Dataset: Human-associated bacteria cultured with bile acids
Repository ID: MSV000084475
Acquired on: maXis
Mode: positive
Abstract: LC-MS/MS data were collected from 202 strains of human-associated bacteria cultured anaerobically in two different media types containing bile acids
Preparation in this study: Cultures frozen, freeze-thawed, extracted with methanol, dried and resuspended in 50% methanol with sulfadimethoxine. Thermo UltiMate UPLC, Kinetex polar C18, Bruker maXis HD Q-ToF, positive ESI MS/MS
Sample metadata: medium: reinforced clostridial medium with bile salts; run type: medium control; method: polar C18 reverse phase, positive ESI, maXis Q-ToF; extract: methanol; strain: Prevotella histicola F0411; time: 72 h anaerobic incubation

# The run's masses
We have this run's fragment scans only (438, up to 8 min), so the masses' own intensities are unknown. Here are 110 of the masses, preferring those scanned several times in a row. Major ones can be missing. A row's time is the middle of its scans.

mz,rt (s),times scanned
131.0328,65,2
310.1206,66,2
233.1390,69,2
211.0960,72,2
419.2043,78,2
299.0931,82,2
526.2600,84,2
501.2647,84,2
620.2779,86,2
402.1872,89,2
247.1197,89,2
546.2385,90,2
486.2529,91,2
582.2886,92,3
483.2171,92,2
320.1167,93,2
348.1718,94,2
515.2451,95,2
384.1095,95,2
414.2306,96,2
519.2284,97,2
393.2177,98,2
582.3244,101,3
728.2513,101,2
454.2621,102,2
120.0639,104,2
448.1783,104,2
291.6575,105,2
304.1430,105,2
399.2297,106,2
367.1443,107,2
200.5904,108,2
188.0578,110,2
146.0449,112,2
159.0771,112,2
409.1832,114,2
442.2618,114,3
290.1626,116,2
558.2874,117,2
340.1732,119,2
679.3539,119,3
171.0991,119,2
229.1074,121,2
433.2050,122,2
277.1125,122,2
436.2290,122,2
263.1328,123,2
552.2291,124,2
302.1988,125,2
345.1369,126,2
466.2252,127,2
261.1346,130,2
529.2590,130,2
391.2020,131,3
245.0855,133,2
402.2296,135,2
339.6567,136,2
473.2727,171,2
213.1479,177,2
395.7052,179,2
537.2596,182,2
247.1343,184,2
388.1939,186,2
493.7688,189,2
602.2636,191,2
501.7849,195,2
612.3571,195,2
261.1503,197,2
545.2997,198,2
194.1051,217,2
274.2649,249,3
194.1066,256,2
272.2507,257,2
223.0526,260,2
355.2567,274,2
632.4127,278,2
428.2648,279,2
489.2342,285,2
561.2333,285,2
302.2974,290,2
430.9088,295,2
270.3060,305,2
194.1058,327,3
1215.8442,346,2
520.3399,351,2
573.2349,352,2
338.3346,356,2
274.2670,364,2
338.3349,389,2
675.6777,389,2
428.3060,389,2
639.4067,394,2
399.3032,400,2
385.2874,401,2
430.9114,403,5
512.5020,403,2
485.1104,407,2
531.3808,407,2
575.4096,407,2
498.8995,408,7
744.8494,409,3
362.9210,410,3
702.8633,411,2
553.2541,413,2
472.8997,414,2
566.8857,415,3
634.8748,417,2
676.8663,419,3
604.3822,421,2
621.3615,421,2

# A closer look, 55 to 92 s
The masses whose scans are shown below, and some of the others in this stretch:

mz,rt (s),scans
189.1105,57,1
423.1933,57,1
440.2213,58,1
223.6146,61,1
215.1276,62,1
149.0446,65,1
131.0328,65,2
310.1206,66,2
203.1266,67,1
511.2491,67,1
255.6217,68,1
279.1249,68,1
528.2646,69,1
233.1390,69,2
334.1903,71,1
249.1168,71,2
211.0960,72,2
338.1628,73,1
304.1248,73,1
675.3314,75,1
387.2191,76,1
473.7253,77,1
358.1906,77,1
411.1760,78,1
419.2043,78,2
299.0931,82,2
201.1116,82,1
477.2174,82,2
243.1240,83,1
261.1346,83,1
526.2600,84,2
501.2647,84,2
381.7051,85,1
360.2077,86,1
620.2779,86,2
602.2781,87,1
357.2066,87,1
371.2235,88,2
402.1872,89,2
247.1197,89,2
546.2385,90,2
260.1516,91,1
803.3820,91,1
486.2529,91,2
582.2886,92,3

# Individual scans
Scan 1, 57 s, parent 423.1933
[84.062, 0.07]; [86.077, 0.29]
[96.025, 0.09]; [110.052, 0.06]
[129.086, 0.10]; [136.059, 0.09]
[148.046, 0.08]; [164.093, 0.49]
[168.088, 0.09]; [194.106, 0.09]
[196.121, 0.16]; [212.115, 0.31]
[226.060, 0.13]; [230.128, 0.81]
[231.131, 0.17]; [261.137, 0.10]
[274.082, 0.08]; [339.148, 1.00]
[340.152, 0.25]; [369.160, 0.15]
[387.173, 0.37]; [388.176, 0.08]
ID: Precursor loses 2 H2O to 387.173, 3 H2O to 369.160.

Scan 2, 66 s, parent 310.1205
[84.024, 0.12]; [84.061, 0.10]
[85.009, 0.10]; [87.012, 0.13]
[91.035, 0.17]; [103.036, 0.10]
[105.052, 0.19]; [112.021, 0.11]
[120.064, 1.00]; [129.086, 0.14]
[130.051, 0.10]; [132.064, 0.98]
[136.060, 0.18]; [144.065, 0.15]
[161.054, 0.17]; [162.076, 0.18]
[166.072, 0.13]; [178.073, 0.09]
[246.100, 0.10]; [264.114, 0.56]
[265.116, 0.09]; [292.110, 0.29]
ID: Precursor loses H2O to 292.110. Low-mass fragments fit 144.065 C6H10NO3+, 130.051 C5H8NO3+.

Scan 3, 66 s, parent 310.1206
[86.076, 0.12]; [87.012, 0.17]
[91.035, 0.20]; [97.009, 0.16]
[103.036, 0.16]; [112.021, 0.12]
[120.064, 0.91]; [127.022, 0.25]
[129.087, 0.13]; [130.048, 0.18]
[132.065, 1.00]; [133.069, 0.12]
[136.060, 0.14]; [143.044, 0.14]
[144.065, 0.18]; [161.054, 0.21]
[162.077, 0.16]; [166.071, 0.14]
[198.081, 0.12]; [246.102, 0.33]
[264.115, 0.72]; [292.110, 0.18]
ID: Precursor loses H2O to 292.110, CH2O2 to 264.115. Low-mass fragments fit 144.065 C6H10NO3+.

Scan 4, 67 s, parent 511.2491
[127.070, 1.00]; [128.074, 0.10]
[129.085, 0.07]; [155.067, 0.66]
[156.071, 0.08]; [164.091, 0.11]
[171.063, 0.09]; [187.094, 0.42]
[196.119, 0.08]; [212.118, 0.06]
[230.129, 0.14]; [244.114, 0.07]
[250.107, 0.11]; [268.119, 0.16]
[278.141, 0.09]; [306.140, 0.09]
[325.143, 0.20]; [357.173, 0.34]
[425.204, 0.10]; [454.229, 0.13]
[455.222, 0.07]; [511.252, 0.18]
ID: C22H35N6O8+; most likely C22H34N6O8 as [M+H]+. No structure assigned. This scan alone may not settle the call. (p = 0.81).
Peak assignments:
- 164.091: C6H14NO4+
- 212.118: C13H14N3+
- 230.129: C13H16N3O+
- 244.114: C6H18N3O7+
- 278.141: C16H16N5+
- 306.140: C10H20N5O6+
- 357.173: C10H25N6O8+
- 454.229: C20H32N5O7+ (C2H3NO lost)
- 455.222: C19H31N6O7+ (C3H4O lost)
- 511.252: C22H35N6O8+ precursor
Candidates for C22H34N6O8 [M+H]+, with the chance of each:
- CC(NC(=O)C1CCCN1C(=O)CNC(=O)C1CC(O)CN1C(=O)C1CCCN1C(=O)CN)C(=O)O (0.28)
- not listed (0.72)

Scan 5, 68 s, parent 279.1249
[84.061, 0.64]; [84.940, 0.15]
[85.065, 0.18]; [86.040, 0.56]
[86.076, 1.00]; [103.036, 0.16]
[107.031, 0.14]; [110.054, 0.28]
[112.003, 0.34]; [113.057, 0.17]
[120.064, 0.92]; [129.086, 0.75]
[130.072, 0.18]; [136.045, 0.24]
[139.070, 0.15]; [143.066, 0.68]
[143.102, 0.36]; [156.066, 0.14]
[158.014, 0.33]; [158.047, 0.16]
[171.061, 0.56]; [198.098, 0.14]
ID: Unknown.

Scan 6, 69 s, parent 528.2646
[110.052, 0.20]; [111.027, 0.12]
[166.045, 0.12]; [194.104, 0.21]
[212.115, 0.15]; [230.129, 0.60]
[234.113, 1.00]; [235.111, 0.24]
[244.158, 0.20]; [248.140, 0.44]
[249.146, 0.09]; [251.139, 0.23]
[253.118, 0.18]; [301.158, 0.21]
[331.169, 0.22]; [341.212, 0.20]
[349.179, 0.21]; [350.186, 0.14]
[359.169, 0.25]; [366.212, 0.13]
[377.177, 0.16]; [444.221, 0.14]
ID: C23H38N5O9+; most likely C23H37N5O9 as [M+H]+. No structure assigned. This scan alone may not settle the call. (p = 0.71).
Peak assignments:
- 166.045: C3H8N3O5+
- 194.104: C8H12N5O+
- 230.129: C13H16N3O+
- 234.113: C13H16NO3+
- 235.111: C17H15O+
- 244.158: C15H20N2O+•
- 248.140: C13H18N3O2+
- 251.139: C13H19N2O3+
- 253.118: C12H17N2O4+
- 349.179: C21H23N3O2+•
- 350.186: C21H24N3O2+
Candidates for C23H37N5O9 [M+H]+, with the chance of each:
- CC(C)CC(NCC(=O)C(O)C(O)C(O)CO)C(=O)NC(Cc1cnc[nH]1)C(=O)N1CCCC1C(=O)O (in silico) (0.11)
- not listed (0.89)

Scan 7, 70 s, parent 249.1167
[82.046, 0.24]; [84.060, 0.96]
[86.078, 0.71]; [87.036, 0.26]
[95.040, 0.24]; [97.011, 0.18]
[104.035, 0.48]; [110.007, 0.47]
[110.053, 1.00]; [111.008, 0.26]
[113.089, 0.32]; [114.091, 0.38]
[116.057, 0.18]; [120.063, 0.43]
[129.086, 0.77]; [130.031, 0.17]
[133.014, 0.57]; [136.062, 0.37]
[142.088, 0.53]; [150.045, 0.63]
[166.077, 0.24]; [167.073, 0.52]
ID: Unassigned.

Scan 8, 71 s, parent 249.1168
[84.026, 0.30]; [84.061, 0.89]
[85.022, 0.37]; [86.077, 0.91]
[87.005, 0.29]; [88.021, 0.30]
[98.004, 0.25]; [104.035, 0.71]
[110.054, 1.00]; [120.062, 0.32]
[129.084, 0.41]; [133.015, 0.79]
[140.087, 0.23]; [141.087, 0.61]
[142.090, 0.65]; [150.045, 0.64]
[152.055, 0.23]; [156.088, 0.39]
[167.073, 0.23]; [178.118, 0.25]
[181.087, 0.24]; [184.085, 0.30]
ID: No confident match or formula.

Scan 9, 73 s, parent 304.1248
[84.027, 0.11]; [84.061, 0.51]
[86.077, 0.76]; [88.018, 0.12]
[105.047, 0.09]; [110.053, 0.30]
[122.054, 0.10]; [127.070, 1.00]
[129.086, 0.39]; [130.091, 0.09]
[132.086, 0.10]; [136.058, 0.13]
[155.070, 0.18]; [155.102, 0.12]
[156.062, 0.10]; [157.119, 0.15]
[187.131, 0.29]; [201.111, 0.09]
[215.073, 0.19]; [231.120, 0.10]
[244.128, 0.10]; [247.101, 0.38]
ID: No confident match or formula.

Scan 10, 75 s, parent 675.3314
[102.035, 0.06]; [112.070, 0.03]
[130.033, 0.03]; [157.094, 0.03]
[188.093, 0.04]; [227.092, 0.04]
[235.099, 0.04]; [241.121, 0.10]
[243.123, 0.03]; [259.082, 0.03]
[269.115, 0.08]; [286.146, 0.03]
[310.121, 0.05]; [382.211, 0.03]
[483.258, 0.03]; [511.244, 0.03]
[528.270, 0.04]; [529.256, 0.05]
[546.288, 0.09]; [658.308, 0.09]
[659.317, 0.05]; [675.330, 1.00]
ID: C27H47N8O12+; most likely C27H46N8O12 as [M+H]+. No structure assigned. This scan alone may not settle the call. (p = 0.76).
Peak assignments:
- 102.035: C7H4N+
- 235.099: C14H11N4+
- 269.115: C13H13N6O+
- 382.211: C19H30N2O6+•
- 529.256: C17H37N8O11+
- 546.288: C22H40N7O9+
- 675.330: C27H47N8O12+ precursor
Candidates for C27H46N8O12 [M+H]+, with the chance of each:
- CC(C)CC(NC(=O)C(CCC(=O)O)NC(=O)C(N)CCCN=C(N)N)C(=O)NC(CCC(=O)O)C(=O)NC(CCC(=O)O)C(=O)O (0.12)
- CCC(C)C(NC(=O)C(CCC(=O)O)NC(=O)C(N)CCCNC(=N)N)C(=O)NC(CCC(=O)O)C(=O)NC(CCC(=O)O)C(=O)O (in silico) (0.03)
- not listed (0.85)

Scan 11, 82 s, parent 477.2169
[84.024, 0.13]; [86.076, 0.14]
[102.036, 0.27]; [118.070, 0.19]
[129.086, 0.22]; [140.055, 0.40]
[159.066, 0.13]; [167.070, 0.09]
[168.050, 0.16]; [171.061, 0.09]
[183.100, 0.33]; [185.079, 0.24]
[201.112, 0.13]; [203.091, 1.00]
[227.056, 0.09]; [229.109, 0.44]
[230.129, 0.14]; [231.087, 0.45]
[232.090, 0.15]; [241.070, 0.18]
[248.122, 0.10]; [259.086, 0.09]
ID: C19H33N4O10+; most likely C19H32N4O10 as [M+H]+. No structure assigned. This scan alone may not settle the call. (p = 0.78).
Peak assignments:
- 140.055: C3H10NO5+
- 167.070: C9H11O3+
- 168.050: C4H10NO6+
- 171.061: C3H11N2O6+
- 183.100: C8H13N3O2+•
- 185.079: C7H11N3O3+•
- 201.112: C10H17O4+
- 203.091: C9H15O5+
- 229.109: C12H13N4O+
- 230.129: C13H16N3O+
- 241.070: C11H13O6+
- 259.086: C17H11N2O+

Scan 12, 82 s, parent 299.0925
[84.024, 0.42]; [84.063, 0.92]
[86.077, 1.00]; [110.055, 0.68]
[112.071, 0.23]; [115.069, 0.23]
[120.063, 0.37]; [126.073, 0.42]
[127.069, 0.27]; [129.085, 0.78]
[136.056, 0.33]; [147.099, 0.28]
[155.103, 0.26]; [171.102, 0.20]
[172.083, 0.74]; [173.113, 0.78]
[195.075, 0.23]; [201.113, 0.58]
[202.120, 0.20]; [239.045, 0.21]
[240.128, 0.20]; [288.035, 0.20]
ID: No confident match or formula.

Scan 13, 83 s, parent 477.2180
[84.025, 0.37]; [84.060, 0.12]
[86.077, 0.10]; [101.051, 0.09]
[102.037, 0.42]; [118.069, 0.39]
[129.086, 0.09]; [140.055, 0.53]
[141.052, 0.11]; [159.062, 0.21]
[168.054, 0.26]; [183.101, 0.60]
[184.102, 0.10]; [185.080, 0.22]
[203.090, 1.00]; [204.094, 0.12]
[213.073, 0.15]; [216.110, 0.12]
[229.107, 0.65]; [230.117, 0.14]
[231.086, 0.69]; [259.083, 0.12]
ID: C19H33N4O10+; most likely C19H32N4O10 as [M+H]+. No structure assigned. This scan alone may not settle the call. (p = 0.86).
Peak assignments:
- 140.055: C3H10NO5+
- 183.101: C10H15O3+
- 185.080: C9H13O4+
- 213.073: C8H11N3O4+•
- 229.107: C11H17O5+
- 230.117: C14H16NO2+
- 259.083: C12H11N4O3+

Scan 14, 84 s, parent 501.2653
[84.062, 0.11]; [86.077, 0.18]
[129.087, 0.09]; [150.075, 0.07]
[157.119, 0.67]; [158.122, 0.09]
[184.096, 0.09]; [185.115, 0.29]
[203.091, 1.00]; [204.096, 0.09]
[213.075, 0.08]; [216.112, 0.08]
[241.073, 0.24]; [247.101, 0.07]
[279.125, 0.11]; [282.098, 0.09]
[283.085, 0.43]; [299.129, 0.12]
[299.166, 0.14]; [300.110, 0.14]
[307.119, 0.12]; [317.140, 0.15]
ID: C21H37N6O8+; most likely C21H36N6O8 as [M+H]+. No structure assigned. This scan alone may not settle the call. (p = 0.85).
Peak assignments:
- 184.096: C9H14NO3+
- 185.115: C6H13N6O+
- 203.091: C9H15O5+
- 216.112: C12H14N3O+
- 241.073: C12H9N4O2+
- 279.125: C18H17NO2+•
- 282.098: C13H16NO6+
- 307.119: C16H19O6+

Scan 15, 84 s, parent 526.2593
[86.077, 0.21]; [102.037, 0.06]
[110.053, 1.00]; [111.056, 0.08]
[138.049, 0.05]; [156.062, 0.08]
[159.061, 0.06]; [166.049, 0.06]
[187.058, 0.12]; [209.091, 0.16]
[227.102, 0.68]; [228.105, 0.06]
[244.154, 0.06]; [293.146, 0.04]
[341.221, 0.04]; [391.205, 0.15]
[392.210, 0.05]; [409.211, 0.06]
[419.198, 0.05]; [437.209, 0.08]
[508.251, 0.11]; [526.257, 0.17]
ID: Tentative composition C22H36N7O8+. This scan alone may not settle the call. (p = 0.61).
Peak assignments:
- 166.049: C8H8NO3+
- 209.091: C10H13N2O3+
- 227.102: C10H15N2O4+
- 293.146: C10H21N4O6+
- 391.205: C15H29N5O7+•
- 508.251: C22H34N7O7+ (H2O lost)
- 526.257: C22H36N7O8+ precursor
Candidates for C22H35N7O8 [M+H]+, with the chance of each:
- CC(C)CC(NC(=O)CNC(=O)C(N)CCC(=O)O)C(=O)NC(Cc1cnc[nH]1)C(=O)NC(C)C(=O)O (0.13)
- not listed (0.87)

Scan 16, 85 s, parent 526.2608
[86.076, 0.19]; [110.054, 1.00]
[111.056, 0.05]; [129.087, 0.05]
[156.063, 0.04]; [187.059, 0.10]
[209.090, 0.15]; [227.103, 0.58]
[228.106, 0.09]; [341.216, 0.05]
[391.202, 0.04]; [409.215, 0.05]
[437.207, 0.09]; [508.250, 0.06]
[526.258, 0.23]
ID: The ion is C22H36N7O8+. This scan alone may not settle the call. Some main peaks are unassigned, so the spectrum may be mixed.

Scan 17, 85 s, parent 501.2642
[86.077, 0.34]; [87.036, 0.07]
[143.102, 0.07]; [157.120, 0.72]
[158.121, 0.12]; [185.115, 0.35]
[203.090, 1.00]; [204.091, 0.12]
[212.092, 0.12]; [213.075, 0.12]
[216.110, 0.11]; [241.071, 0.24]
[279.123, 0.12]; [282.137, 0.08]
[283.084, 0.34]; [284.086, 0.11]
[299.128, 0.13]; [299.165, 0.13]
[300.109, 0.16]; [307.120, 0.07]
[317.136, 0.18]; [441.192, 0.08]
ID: C21H37N6O8+; most likely C21H36N6O8 as [M+H]+. No structure assigned. This scan alone may not settle the call. (p = 0.72).
Peak assignments:
- 185.115: C6H13N6O+
- 279.123: C15H19O5+
- 300.109: C13H18NO7+
- 317.136: C13H21N2O7+

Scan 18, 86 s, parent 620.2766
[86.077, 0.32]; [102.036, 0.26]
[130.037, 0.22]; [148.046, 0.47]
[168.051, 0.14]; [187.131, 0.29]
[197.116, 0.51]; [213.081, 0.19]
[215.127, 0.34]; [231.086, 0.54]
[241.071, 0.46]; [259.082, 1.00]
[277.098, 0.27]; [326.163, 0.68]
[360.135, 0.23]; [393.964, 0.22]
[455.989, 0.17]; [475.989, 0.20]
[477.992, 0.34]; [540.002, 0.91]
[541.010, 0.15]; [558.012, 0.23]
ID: C25H42N5O13+; most likely C25H41N5O13 as [M+H]+. No structure assigned. This scan alone may not settle the call. (p = 0.83).
Peak assignments:
- 215.127: C11H19O4+
- 231.086: C10H15O6+
- 360.135: C9H22N5O10+

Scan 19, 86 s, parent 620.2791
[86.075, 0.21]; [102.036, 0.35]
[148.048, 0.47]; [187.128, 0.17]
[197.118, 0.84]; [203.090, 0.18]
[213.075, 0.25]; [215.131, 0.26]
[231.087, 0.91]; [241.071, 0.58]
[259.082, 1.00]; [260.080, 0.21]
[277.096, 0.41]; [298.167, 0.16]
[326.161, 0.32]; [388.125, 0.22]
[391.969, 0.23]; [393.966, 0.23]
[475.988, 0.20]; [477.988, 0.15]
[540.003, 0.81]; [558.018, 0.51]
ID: C25H42N5O13+; most likely C25H41N5O13 as [M+H]+. No structure assigned. This scan alone may not settle the call. (p = 0.74).
Peak assignments:
- 197.118: C11H17O3+
- 213.075: C10H13O5+
- 215.131: C14H17NO+•
- 260.080: C16H10N3O+
- 277.096: C17H13N2O2+
- 298.167: C16H20N5O+
- 388.125: C16H22NO10+

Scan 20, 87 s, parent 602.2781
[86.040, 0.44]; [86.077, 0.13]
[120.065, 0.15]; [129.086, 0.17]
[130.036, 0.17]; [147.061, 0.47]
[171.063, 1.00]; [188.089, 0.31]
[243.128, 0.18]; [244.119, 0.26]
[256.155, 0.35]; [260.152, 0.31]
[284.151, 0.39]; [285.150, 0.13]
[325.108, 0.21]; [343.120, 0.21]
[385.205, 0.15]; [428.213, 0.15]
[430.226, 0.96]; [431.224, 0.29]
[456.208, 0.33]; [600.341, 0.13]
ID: C24H40N7O11+; most likely C24H39N7O11 as [M+H]+. No structure assigned. (p = 0.90). Likely class: Carboxylic acids and derivatives. This scan alone may not settle the call.
Peak assignments:
- 120.065: C4H10NO3+
- 260.152: C15H20N2O2+•
- 285.150: C18H21O3+
- 343.120: C8H19N6O9+
- 456.208: C19H30N5O8+

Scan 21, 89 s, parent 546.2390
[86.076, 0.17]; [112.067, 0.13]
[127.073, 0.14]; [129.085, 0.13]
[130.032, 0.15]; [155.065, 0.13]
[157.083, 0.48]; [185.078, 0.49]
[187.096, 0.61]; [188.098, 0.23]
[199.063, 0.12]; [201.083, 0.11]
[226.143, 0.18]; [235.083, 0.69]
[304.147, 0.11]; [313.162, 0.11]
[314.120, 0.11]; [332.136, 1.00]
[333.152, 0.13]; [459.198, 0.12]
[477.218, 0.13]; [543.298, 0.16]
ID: Tentative composition C22H36N5O11+. This scan alone may not settle the call. (p = 0.61).
Peak assignments:
- 185.078: C4H13N2O6+
- 187.096: C9H15O4+
- 199.063: C12H9NO2+•
- 226.143: C12H20NO3+
- 235.083: C10H11N4O3+
- 304.147: C7H22N5O8+
- 313.162: C11H25N2O8+
- 314.120: C9H20N3O9+
- 333.152: C10H25N2O10+
- 459.198: C20H31N2O10+ (C2H5N3O lost)
- 477.218: C19H33N4O10+ (C3H3NO lost)

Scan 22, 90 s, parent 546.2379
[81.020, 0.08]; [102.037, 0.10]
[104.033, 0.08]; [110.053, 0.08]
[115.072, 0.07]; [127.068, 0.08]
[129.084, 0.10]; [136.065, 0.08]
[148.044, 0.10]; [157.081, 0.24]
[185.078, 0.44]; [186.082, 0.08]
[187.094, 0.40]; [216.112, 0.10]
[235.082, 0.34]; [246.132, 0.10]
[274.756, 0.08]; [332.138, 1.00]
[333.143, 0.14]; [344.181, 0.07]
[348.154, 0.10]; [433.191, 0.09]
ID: Tentative composition C22H36N5O11+. This scan alone may not settle the call. (p = 0.66).
Peak assignments:
- 185.078: C7H11N3O3+•
- 216.112: C12H14N3O+
- 332.138: C17H20N2O5+•
- 344.181: C15H26N3O6+
- 348.154: C17H22N3O5+
- 433.191: C17H29N4O9+

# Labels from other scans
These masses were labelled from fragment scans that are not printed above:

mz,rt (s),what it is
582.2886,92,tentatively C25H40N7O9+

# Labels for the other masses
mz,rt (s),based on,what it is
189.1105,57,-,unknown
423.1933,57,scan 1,unknown
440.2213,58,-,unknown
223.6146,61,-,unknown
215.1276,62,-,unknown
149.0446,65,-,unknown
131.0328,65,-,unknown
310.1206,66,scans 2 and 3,unknown
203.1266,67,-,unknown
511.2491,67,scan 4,probably C22H34N6O8 [M+H]+
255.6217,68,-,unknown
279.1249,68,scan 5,unknown
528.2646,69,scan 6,probably C23H37N5O9 [M+H]+
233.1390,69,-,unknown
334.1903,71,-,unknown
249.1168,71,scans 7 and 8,unknown
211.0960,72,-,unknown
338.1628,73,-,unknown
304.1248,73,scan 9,unknown
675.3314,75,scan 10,probably C27H46N8O12 [M+H]+
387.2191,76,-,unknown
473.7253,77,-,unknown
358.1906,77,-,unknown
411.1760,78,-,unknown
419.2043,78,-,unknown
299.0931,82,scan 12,unknown
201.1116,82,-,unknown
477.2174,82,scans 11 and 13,probably C19H32N4O10 [M+H]+
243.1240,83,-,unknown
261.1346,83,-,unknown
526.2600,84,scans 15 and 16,tentatively C22H36N7O8+
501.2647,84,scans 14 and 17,probably C21H36N6O8 [M+H]+
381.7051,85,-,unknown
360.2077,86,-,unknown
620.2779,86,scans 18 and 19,probably C25H41N5O13 [M+H]+
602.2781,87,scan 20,probably C24H39N7O11 [M+H]+
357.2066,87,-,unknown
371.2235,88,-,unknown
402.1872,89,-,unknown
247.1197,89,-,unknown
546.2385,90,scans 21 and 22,tentatively C22H36N5O11+
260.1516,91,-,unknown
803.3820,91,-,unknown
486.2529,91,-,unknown